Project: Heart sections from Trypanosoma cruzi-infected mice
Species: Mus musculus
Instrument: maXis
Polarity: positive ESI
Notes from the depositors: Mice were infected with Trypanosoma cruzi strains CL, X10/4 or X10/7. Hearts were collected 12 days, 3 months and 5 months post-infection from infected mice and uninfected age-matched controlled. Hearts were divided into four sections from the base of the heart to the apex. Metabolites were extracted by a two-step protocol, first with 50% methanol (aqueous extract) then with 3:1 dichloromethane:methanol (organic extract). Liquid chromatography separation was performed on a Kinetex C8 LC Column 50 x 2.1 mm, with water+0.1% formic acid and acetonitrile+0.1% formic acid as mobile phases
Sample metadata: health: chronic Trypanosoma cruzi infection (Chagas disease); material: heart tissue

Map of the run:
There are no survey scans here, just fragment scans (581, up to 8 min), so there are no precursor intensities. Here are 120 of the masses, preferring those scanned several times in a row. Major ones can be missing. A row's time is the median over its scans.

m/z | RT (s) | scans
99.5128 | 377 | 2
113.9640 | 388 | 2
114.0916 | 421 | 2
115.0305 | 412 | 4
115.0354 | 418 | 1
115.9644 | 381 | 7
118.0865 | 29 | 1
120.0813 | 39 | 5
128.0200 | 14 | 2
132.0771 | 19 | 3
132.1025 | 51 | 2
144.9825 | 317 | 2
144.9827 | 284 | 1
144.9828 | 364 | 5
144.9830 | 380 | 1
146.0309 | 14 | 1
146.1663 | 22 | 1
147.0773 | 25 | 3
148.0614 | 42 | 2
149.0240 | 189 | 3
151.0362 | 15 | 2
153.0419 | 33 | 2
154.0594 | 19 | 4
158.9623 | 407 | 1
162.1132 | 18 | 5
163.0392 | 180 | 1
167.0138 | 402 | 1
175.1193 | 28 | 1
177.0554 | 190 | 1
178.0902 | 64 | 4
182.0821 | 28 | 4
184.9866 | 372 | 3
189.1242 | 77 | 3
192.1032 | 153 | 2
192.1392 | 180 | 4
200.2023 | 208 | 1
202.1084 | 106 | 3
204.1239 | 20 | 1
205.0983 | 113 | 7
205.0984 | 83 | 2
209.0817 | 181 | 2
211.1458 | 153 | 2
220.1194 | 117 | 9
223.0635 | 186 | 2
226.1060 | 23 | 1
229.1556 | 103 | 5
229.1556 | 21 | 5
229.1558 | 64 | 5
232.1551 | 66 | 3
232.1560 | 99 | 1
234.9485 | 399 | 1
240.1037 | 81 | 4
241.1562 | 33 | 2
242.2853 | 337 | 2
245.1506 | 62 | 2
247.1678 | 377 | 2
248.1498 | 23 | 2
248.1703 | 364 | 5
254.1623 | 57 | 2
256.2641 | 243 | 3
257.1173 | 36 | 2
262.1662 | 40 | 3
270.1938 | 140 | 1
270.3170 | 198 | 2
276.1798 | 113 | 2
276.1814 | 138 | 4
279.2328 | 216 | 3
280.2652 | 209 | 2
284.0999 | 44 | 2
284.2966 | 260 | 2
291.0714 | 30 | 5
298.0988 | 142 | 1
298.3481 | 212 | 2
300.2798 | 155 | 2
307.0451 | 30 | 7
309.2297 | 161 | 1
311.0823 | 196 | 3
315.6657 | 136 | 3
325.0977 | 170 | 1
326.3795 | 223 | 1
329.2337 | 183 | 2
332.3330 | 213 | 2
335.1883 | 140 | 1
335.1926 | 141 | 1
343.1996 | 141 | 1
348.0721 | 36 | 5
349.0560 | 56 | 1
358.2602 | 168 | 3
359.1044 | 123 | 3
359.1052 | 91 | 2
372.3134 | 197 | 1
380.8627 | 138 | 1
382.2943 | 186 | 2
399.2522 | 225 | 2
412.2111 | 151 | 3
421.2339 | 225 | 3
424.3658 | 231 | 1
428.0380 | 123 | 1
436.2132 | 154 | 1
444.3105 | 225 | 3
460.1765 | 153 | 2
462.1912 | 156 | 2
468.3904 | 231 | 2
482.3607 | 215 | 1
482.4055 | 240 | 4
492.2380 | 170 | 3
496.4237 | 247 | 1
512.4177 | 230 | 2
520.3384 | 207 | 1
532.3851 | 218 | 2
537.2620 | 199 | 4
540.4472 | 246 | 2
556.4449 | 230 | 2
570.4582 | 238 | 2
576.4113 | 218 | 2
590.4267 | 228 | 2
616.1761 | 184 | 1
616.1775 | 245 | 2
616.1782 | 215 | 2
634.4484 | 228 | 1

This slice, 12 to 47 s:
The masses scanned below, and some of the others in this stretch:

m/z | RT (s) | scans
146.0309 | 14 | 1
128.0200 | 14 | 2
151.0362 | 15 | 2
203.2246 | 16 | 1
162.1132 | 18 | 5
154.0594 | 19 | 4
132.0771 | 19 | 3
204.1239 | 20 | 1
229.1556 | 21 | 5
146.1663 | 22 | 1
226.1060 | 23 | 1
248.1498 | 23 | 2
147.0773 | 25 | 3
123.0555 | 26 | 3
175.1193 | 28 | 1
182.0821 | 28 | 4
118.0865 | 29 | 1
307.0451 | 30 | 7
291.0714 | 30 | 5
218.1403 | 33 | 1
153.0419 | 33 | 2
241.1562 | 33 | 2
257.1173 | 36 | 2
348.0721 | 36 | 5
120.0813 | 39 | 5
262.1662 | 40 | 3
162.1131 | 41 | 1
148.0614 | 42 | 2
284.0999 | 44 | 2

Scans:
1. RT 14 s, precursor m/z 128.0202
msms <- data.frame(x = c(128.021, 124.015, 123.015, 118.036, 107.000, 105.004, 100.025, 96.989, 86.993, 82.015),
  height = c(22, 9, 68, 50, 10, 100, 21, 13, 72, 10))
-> Likely magnesium adduct ion: MgC3H6NO3+. This scan alone may not settle the call.

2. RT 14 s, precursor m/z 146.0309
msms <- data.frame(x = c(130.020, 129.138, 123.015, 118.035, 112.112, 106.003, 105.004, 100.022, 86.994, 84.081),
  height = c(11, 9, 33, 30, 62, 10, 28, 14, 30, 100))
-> Neutral losses: CO to 118.035.

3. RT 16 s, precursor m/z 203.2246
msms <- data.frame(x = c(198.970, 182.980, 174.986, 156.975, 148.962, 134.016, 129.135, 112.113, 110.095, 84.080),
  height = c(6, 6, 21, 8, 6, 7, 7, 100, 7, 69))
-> Likely Spermine, NCCCNCCCCNCCCN (C10H26N4, [M+H]+). Much of the strong signal is not assigned to this ion.

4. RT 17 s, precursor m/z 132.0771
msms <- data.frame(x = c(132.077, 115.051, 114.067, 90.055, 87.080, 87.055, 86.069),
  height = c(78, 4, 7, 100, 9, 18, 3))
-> Likely Creatine, CN(CC(=O)O)C(=N)N (C4H9N3O2, [M+H]+). This scan alone may not settle the call.
Annotated peaks:
  m/z 87.055 C3H7N2O+ (loss of CH3NO)
  m/z 90.055 C3H8NO2+ (loss of CH2N2)
  m/z 114.067 C4H8N3O+ (loss of H2O)
  m/z 115.051 C4H7N2O2+ (loss of NH3)
  m/z 132.077 C4H10N3O2+ precursor
Possible structures for C4H9N3O2 [M+H]+ (probability):
  Creatine, CN(CC(=O)O)C(=N)N 75%
  other 25%

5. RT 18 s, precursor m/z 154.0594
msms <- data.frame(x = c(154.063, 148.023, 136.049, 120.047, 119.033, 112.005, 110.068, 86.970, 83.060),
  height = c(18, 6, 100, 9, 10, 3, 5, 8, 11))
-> Appears at about the same time as scan 4, and together they fit one molecule, C4H9N3O2, as [M+H]+ there and [M+Na]+ here. The ion is then C4H9N3NaO2+.
Annotated peaks:
  m/z 83.060 C4H7N2+ (loss of H2NNaO2)
  m/z 110.068 C3H9N3Na+ (loss of CO2)
  m/z 136.049 C4H7N3NaO+ (loss of H2O)
Possible structures for C4H9N3O2 [M+Na]+ (probability):
  Creatine, CN(CC(=O)O)C(=N)N 20%
  2-carbamimidamidopropanoic acid, CC(NC(=N)N)C(=O)O 4%
  other 76%

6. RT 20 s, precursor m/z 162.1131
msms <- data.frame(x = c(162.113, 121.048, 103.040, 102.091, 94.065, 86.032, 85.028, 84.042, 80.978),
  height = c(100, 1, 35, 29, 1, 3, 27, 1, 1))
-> The ion is C7H16NO3+.
Annotated peaks:
  m/z 85.028 C4H5O2+
  m/z 102.091 C5H12NO+ (loss of C2H4O2)
  m/z 103.040 C4H7O3+ (loss of C3H9N)
  m/z 162.113 C7H16NO3+ precursor

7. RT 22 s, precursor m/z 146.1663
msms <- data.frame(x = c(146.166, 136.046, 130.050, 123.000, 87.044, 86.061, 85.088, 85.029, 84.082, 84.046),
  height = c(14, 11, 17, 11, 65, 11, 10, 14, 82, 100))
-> The ion is C7H20N3+. This scan alone may not settle the call. Much of the strong signal is not assigned to this ion.

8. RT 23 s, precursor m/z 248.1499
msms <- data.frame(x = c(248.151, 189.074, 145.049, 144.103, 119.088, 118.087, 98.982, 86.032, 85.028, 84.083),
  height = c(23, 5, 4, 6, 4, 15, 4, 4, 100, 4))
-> CAR 4:0;O, C11H21NO5, [M+H]+; acylcarnitine by its class-specific fragments.
Annotated peaks:
  m/z 85.028 C4H5O2+
  m/z 118.087 C5H12NO2+
  m/z 144.103 C7H14NO2+
  m/z 189.074 C8H13O5+ (loss of C3H9N)
  m/z 248.151 C11H22NO5+ precursor

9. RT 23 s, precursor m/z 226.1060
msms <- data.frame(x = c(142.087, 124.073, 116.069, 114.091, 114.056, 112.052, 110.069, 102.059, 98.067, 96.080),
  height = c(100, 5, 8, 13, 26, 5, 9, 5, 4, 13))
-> C9H17NNaO4+; most likely C9H17NO4 as [M+Na]+. No structure assigned. Another ion of the same compound would help confirm this.
Annotated peaks:
  m/z 96.080 C6H10N+
  m/z 114.056 C5H8NO2+
  m/z 114.091 C6H12NO+
  m/z 116.069 C5H10NO2+
  m/z 124.073 C5H11NNaO+
  m/z 142.087 C7H12NO2+ (loss of C2H5NaO2)

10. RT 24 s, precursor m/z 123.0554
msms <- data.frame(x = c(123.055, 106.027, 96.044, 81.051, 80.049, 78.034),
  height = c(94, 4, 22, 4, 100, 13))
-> The ion is C6H7N2O+.
Annotated peaks:
  m/z 78.034 C5H4N+ (loss of CH3NO)
  m/z 80.049 C5H6N+ (loss of HNCO)
  m/z 96.044 C5H6NO+ (loss of HCN)
  m/z 123.055 C6H7N2O+ precursor

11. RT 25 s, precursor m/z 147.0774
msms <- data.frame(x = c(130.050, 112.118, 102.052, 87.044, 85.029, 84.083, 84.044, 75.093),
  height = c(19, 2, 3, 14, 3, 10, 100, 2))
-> [M+H]+ of Glutamine (C5H10N2O3); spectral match. N=C(O)CCC(N)C(=O)O.
Annotated peaks:
  m/z 84.044 C4H6NO+ (loss of CH5NO2)
  m/z 85.029 C4H5O2+ (loss of CH6N2O)
  m/z 130.050 C5H8NO3+ (loss of NH3)

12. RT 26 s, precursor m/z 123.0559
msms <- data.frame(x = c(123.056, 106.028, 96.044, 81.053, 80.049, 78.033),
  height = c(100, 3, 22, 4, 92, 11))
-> The ion is C6H7N2O+. Likely class: Pyridines and derivatives.
Annotated peaks:
  m/z 78.033 C5H4N+ (loss of CH3NO)
  m/z 80.049 C5H6N+ (loss of HNCO)
  m/z 96.044 C5H6NO+ (loss of HCN)
  m/z 123.056 C6H7N2O+ precursor

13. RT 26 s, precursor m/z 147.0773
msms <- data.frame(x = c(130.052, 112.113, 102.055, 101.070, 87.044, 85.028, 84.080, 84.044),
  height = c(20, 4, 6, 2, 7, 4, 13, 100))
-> C5H10N2O3, seen as [M+H]+. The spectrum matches Glutamine, O=C(O)C(N)CCC(=N)O (MSI level 2).
Annotated peaks:
  m/z 84.044 C4H6NO+ (loss of CH5NO2)
  m/z 85.028 C4H5O2+ (loss of CH6N2O)
  m/z 101.070 C4H9N2O+ (loss of CH2O2)
  m/z 102.055 C4H8NO2+ (loss of CH3NO)
  m/z 130.052 C5H8NO3+ (loss of NH3)

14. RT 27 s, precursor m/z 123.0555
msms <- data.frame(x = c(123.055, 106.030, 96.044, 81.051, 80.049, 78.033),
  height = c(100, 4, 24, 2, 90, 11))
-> The ion is C6H7N2O+. Likely class: Pyridines and derivatives.
Annotated peaks:
  m/z 78.033 C5H4N+ (loss of CH3NO)
  m/z 80.049 C5H6N+ (loss of HNCO)
  m/z 96.044 C5H6NO+ (loss of HCN)
  m/z 123.055 C6H7N2O+ precursor

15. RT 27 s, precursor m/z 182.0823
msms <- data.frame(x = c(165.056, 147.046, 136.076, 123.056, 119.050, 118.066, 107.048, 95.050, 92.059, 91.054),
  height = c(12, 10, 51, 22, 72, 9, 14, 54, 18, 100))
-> C9H11NO3, [M+H]+: Tyrosine or an isomer (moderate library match). NC(Cc1ccc(O)cc1)C(=O)O The isomer 3-Hydroxyphenylalanine (NC(Cc1cccc(O)c1)C(=O)O) fits about as well.
Annotated peaks:
  m/z 91.054 C7H7+ (loss of C2H5NO3)
  m/z 95.050 C6H7O+ (loss of C3H5NO2)
  m/z 107.048 C7H7O+ (loss of C2H5NO2)
  m/z 118.066 C8H8N+ (loss of CH2O2 + H2O)
  m/z 119.050 C8H7O+ (loss of CH5NO2)
  m/z 136.076 C8H10NO+ (loss of CH2O2)
  m/z 165.056 C9H9O3+ (loss of NH3)

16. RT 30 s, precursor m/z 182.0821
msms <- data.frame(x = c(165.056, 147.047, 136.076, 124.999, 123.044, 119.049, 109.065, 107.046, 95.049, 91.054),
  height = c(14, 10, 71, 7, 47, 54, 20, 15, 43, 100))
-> [M+H]+ of Tyrosine (C9H11NO3); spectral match. NC(Cc1ccc(O)cc1)C(=O)O No standard was run, so an isomer is possible.
Annotated peaks:
  m/z 91.054 C7H7+ benzyl/tropylium
  m/z 95.049 C6H7O+ (piece *c1ccc(O)cc1)
  m/z 109.065 C7H9O+ (piece *Cc1ccc(O)cc1)
  m/z 119.049 C8H7O+ (loss of CH5NO2)
  m/z 123.044 C7H7O2+ (loss of C2H5NO)
  m/z 136.076 C8H10NO+ tyrosine immonium
  m/z 165.056 C9H9O3+ (loss of NH3)

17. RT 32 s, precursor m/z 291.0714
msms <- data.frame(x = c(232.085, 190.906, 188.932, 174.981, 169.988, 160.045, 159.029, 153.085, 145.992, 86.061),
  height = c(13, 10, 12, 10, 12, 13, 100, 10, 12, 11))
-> [M+Na]+ of C10H12N4O5; best candidate, uncertain: Inosine, O=c1nc[nH]c2c1ncn2C1OC(CO)C(O)C1O. This scan alone may not settle the call.
Annotated peaks:
  m/z 86.061 C4H8NO+
Possible structures for C10H12N4O5 [M+Na]+ (probability):
  Inosine, O=c1nc[nH]c2c1ncn2C1OC(CO)C(O)C1O 66%
  Allopurinol riboside, OCC1OC(n2ncc3c(O)ncnc32)C(O)C1O 3%
  other 31%

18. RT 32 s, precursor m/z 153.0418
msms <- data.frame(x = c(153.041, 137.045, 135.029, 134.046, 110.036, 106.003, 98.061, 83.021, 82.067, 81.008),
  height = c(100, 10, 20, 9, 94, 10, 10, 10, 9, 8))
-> C5H5N4O2+; most likely C5H4N4O2 as [M+H]+. No structure assigned.
Annotated peaks:
  m/z 81.008 C3HN2O+ (loss of C2H4N2O)
  m/z 106.003 C4N3O+ (loss of CH5NO)
  m/z 110.036 C4H4N3O+ (loss of HNCO)
  m/z 135.029 C5H3N4O+ (loss of H2O)
  m/z 153.041 C5H5N4O2+ precursor
Possible structures for C5H4N4O2 [M+H]+ (probability):
  Oxypurinol, O=c1nc2[nH][nH]cc-2c(=O)[nH]1 6%
  3-hydroxy-7H-purin-6-one, O=c1ncn(O)c2nc[nH]c12 5%
  other 89%

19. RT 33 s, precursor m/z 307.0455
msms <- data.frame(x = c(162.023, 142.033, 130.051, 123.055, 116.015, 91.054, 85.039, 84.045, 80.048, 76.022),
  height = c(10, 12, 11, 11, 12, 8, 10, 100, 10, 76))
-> Appears at about the same time as scan 17, and the two masses fit one molecule, C10H12N4O5, as [M+Na]+ there and [M+K]+ here. Going by this scan only: Fragments with one fitting formula: 91.054 C7H7+, 85.039 C3H5N2O+, 84.045 C4H6NO+. Commonly read as 84.045 (glutamate or glutamine fragment), though other structures fit.

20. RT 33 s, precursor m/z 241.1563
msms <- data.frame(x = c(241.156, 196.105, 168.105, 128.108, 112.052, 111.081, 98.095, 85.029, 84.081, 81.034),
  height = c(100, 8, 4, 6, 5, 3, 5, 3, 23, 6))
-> C12H21N2O3+; most likely C12H20N2O3 as [M+H]+. No structure assigned. This scan alone may not settle the call.
Annotated peaks:
  m/z 81.034 C5H5O+
  m/z 84.081 C5H10N+
  m/z 85.029 C4H5O2+
  m/z 98.095 C6H12N+
  m/z 111.081 C7H11O+
  m/z 128.108 C7H14NO+
  m/z 241.156 C12H21N2O3+ precursor

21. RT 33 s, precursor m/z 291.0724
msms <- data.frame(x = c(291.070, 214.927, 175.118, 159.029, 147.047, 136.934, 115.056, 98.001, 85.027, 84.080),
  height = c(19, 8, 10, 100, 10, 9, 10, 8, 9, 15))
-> [M+Na]+ of C10H12N4O5; best candidate, uncertain: Inosine, O=c1nc[nH]c2c1ncn2C1OC(CO)C(O)C1O. This scan alone may not settle the call.
Annotated peaks:
  m/z 84.080 C5H10N+
  m/z 291.070 C10H12N4NaO5+ precursor
Possible structures for C10H12N4O5 [M+Na]+ (probability):
  Inosine, O=c1nc[nH]c2c1ncn2C1OC(CO)C(O)C1O 65%
  Allopurinol riboside, OCC1OC(n2ncc3c(O)ncnc32)C(O)C1O 3%
  other 32%

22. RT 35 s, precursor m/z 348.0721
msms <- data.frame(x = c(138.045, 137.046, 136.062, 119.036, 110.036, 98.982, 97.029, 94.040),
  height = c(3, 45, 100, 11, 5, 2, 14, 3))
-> adenosine 5'-monophosphate, C10H14N5O7P, [M+H]+, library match (level 2). SMILES Nc1ncnc2c1ncn2C1OC(COP(=O)(O)O)C(O)C1O Regioisomers cannot be ruled out by MS2.
Annotated peaks:
  m/z 97.029 C5H5O2+

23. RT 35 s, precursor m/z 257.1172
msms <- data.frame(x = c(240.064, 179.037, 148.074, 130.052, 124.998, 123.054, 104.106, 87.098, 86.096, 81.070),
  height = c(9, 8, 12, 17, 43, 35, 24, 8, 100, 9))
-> Fragments with one fitting formula: 104.106 C5H14NO+, 86.096 C5H12N+. Commonly read as 104.106 (choline), 86.096 (leucine or isoleucine immonium), though other structures fit. Candidate ion formulas, none certain: C8H21N2O5S+ 0.13.

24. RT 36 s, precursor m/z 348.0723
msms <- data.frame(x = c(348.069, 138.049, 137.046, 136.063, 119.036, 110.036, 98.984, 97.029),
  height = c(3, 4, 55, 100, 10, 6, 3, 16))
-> [M+H]+ of adenosine 5'-monophosphate (C10H14N5O7P); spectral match. Nc1ncnc2c1ncn2C1OC(COP(=O)(O)O)C(O)C1O.
Annotated peaks:
  m/z 97.029 C5H5O2+
  m/z 98.984 H4O4P+
  m/z 348.069 C10H15N5O7P+ precursor

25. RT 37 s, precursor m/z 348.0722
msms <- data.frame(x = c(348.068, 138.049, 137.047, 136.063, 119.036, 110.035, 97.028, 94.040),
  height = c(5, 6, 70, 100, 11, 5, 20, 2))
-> C10H14N5O7P, seen as [M+H]+. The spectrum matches adenosine 5'-monophosphate, Nc1ncnc2c1ncn2C1OC(COP(=O)(O)O)C(O)C1O (MSI level 2).
Annotated peaks:
  m/z 97.028 C5H5O2+
  m/z 348.068 C10H15N5O7P+ precursor

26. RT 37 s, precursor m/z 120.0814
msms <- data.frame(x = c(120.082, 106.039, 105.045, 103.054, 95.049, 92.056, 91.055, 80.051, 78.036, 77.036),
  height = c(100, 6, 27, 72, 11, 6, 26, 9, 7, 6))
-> The ion is C8H10N+. This scan alone may not settle the call.
Annotated peaks:
  m/z 91.055 C7H7+ (loss of CH3N)
  m/z 103.054 C8H7+ (loss of NH3)
  m/z 120.082 C8H10N+ precursor

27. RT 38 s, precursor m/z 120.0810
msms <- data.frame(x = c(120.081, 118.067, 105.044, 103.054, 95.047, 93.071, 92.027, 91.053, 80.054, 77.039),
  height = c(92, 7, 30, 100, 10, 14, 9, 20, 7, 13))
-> The ion is C8H10N+.
Annotated peaks:
  m/z 77.039 C6H5+ (loss of C2H5N)
  m/z 91.053 C7H7+ (loss of CH3N)
  m/z 93.071 C7H9+ (loss of HCN)
  m/z 103.054 C8H7+ (loss of NH3)
  m/z 120.081 C8H10N+ precursor

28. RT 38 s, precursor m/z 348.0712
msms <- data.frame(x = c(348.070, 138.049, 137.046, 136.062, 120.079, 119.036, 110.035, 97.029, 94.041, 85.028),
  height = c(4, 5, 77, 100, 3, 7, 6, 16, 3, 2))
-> Neutral formula C10H14N5O7P ([M+H]+); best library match adenosine 5'-monophosphate, SMILES Nc1ncnc2c1ncn2C1OC(COP(=O)(O)O)C(O)C1O.
Annotated peaks:
  m/z 97.029 C5H5O2+
  m/z 348.070 C10H15N5O7P+ precursor

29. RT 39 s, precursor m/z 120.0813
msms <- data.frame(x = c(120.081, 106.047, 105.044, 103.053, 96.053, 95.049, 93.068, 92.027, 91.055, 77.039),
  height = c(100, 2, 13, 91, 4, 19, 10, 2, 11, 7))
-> The ion is C8H10N+. This scan alone may not settle the call.
Annotated peaks:
  m/z 77.039 C6H5+ (loss of C2H5N)
  m/z 91.055 C7H7+ (loss of CH3N)
  m/z 93.068 C7H9+ (loss of HCN)
  m/z 103.053 C8H7+ (loss of NH3)
  m/z 120.081 C8H10N+ precursor

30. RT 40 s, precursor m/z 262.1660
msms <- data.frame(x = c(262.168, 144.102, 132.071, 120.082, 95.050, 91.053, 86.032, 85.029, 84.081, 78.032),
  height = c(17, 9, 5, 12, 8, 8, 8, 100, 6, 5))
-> Fragments are those of a acylcarnitine. Mass fits CAR 5:0;O, C12H23NO5, as [M+H]+. Only the carbons, unsaturation and extra oxygens of the chain are known.
Annotated peaks:
  m/z 84.081 C5H10N+
  m/z 85.029 C4H5O2+
  m/z 91.053 C7H7+
  m/z 95.050 C6H7O+
  m/z 120.082 C8H10N+
  m/z 144.102 C7H14NO2+
  m/z 262.168 C12H24NO5+ precursor

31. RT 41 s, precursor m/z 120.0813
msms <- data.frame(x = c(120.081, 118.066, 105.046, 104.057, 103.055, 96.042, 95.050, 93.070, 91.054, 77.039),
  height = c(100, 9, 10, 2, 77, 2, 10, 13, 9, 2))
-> The ion is C8H10N+. This scan alone may not settle the call.
Annotated peaks:
  m/z 91.054 C7H7+ (loss of CH3N)
  m/z 93.070 C7H9+ (loss of HCN)
  m/z 103.055 C8H7+ (loss of NH3)
  m/z 120.081 C8H10N+ precursor

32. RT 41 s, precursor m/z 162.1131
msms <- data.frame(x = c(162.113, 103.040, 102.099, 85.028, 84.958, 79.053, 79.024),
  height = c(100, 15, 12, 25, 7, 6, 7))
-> The ion is C7H16NO3+. This scan alone may not settle the call.
Annotated peaks:
  m/z 79.053 C6H7+
  m/z 85.028 C4H5O2+
  m/z 103.040 C4H7O3+ (loss of C3H9N)
  m/z 162.113 C7H16NO3+ precursor

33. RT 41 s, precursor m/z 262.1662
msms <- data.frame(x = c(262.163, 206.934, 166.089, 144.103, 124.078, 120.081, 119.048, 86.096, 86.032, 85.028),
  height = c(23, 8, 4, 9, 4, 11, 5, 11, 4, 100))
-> CAR 5:0;O, C12H23NO5, [M+H]+; acylcarnitine by its class-specific fragments. The places of the oxygens and of any double bond are not determined.
Annotated peaks:
  m/z 85.028 C4H5O2+
  m/z 86.096 C5H12N+
  m/z 119.048 C8H7O+
  m/z 120.081 C8H10N+
  m/z 144.103 C7H14NO2+
  m/z 262.163 C12H24NO5+ precursor

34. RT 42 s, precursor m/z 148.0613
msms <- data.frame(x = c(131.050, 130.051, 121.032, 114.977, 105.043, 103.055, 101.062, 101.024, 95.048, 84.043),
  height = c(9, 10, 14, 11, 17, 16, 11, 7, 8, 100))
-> Likely glutamic acid, NC(CCC(=O)O)C(=O)O (C5H9NO4, [M+H]+). Likely class: Carboxylic acids and derivatives. This scan alone may not settle the call.
Annotated peaks:
  m/z 84.043 C4H6NO+ (loss of CH2O2 + H2O)
  m/z 101.024 C4H5O3+ (loss of CH5NO)
  m/z 130.051 C5H8NO3+ (loss of H2O)
Possible structures for C5H9NO4 [M+H]+ (probability):
  glutamic acid, NC(CCC(=O)O)C(=O)O 87%
  other 13%

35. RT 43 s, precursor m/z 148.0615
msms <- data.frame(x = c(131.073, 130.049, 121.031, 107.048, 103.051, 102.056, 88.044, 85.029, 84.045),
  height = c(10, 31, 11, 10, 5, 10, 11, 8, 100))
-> Likely glutamic acid, NC(CCC(=O)O)C(=O)O (C5H9NO4, [M+H]+). Likely class: Carboxylic acids and derivatives.
Annotated peaks:
  m/z 84.045 C4H6NO+ (loss of CH2O2 + H2O)
  m/z 85.029 C4H5O2+ (loss of CH5NO2)
  m/z 102.056 C4H8NO2+ (loss of CH2O2)
  m/z 130.049 C5H8NO3+ (loss of H2O)
Possible structures for C5H9NO4 [M+H]+ (probability):
  glutamic acid, NC(CCC(=O)O)C(=O)O 90%
  other 10%

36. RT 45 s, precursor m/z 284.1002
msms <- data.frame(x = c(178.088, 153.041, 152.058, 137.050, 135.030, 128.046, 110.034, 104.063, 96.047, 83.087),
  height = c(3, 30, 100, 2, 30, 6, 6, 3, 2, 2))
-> C10H14N5O5+; most likely C10H13N5O5 as [M+H]+. No structure assigned. Likely class: Purine nucleosides.
Annotated peaks:
  m/z 110.034 C4H4N3O+
  m/z 128.046 C4H6N3O2+
  m/z 152.058 C5H6N5O+
  m/z 153.041 C5H5N4O2+
Possible structures for C10H13N5O5 [M+H]+ (probability):
  Guanosine, Nc1nc2c(ncn2C2OC(CO)C(O)C2O)c(=O)[nH]1 42%
  other 58%

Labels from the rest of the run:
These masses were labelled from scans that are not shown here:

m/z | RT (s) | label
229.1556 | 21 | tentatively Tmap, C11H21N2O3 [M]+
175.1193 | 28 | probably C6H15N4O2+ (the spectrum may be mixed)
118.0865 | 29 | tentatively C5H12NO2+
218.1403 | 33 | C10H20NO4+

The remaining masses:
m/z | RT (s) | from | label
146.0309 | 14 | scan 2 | unknown
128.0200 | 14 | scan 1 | probably a magnesium adduct ion
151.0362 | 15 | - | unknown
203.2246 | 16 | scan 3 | likely Spermine, C10H26N4 [M+H]+ (the spectrum may be mixed)
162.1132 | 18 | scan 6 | C7H16NO3+
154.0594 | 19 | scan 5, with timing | probably [M+Na]+ of the molecule that gives 132.0771 (likely Creatine)
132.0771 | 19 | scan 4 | likely Creatine, C4H9N3O2 [M+H]+
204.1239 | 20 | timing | probably [M+H]+ of the molecule that gives 226.1060 (C9H17NO4)
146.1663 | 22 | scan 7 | probably C7H20N3+ (the spectrum may be mixed)
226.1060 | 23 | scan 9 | probably C9H17NO4 [M+Na]+
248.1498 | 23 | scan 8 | CAR 4:0;O, C11H21NO5 [M+H]+
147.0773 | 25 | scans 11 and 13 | putatively Glutamine, C5H10N2O3 [M+H]+
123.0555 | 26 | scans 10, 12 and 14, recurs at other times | C6H7N2O+ (perhaps background, or a peak's tail)
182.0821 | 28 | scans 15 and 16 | putatively Tyrosine, C9H11NO3 [M+H]+
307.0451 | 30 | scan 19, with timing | probably [M+K]+ of the molecule that gives 291.0714 (tentatively Inosine)
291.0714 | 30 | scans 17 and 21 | tentatively Inosine, C10H12N4O5 [M+Na]+
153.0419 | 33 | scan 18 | probably C5H4N4O2 [M+H]+
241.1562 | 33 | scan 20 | probably C12H20N2O3 [M+H]+
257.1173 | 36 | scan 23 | unknown
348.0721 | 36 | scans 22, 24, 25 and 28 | putatively adenosine 5'-monophosphate, C10H14N5O7P [M+H]+
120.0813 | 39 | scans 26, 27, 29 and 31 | probably C8H10N+
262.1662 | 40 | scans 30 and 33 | CAR 5:0;O, C12H23NO5 [M+H]+
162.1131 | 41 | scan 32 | probably C7H16NO3+
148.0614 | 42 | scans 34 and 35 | likely glutamic acid, C5H9NO4 [M+H]+
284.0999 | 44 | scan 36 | probably C10H13N5O5 [M+H]+

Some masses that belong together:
- At 19 s, 2 masses probably come from one molecule, likely Creatine (C4H9N3O2): 132.0771 [M+H]+ and 154.0594 [M+Na]+.
- At 23 s, 2 masses probably come from one molecule, C9H17NO4: 226.1060 [M+Na]+ and 204.1239 [M+H]+.
- At 30 s, 2 masses probably come from one molecule, tentatively Inosine (C10H12N4O5): 291.0714 [M+Na]+ and 307.0451 [M+K]+.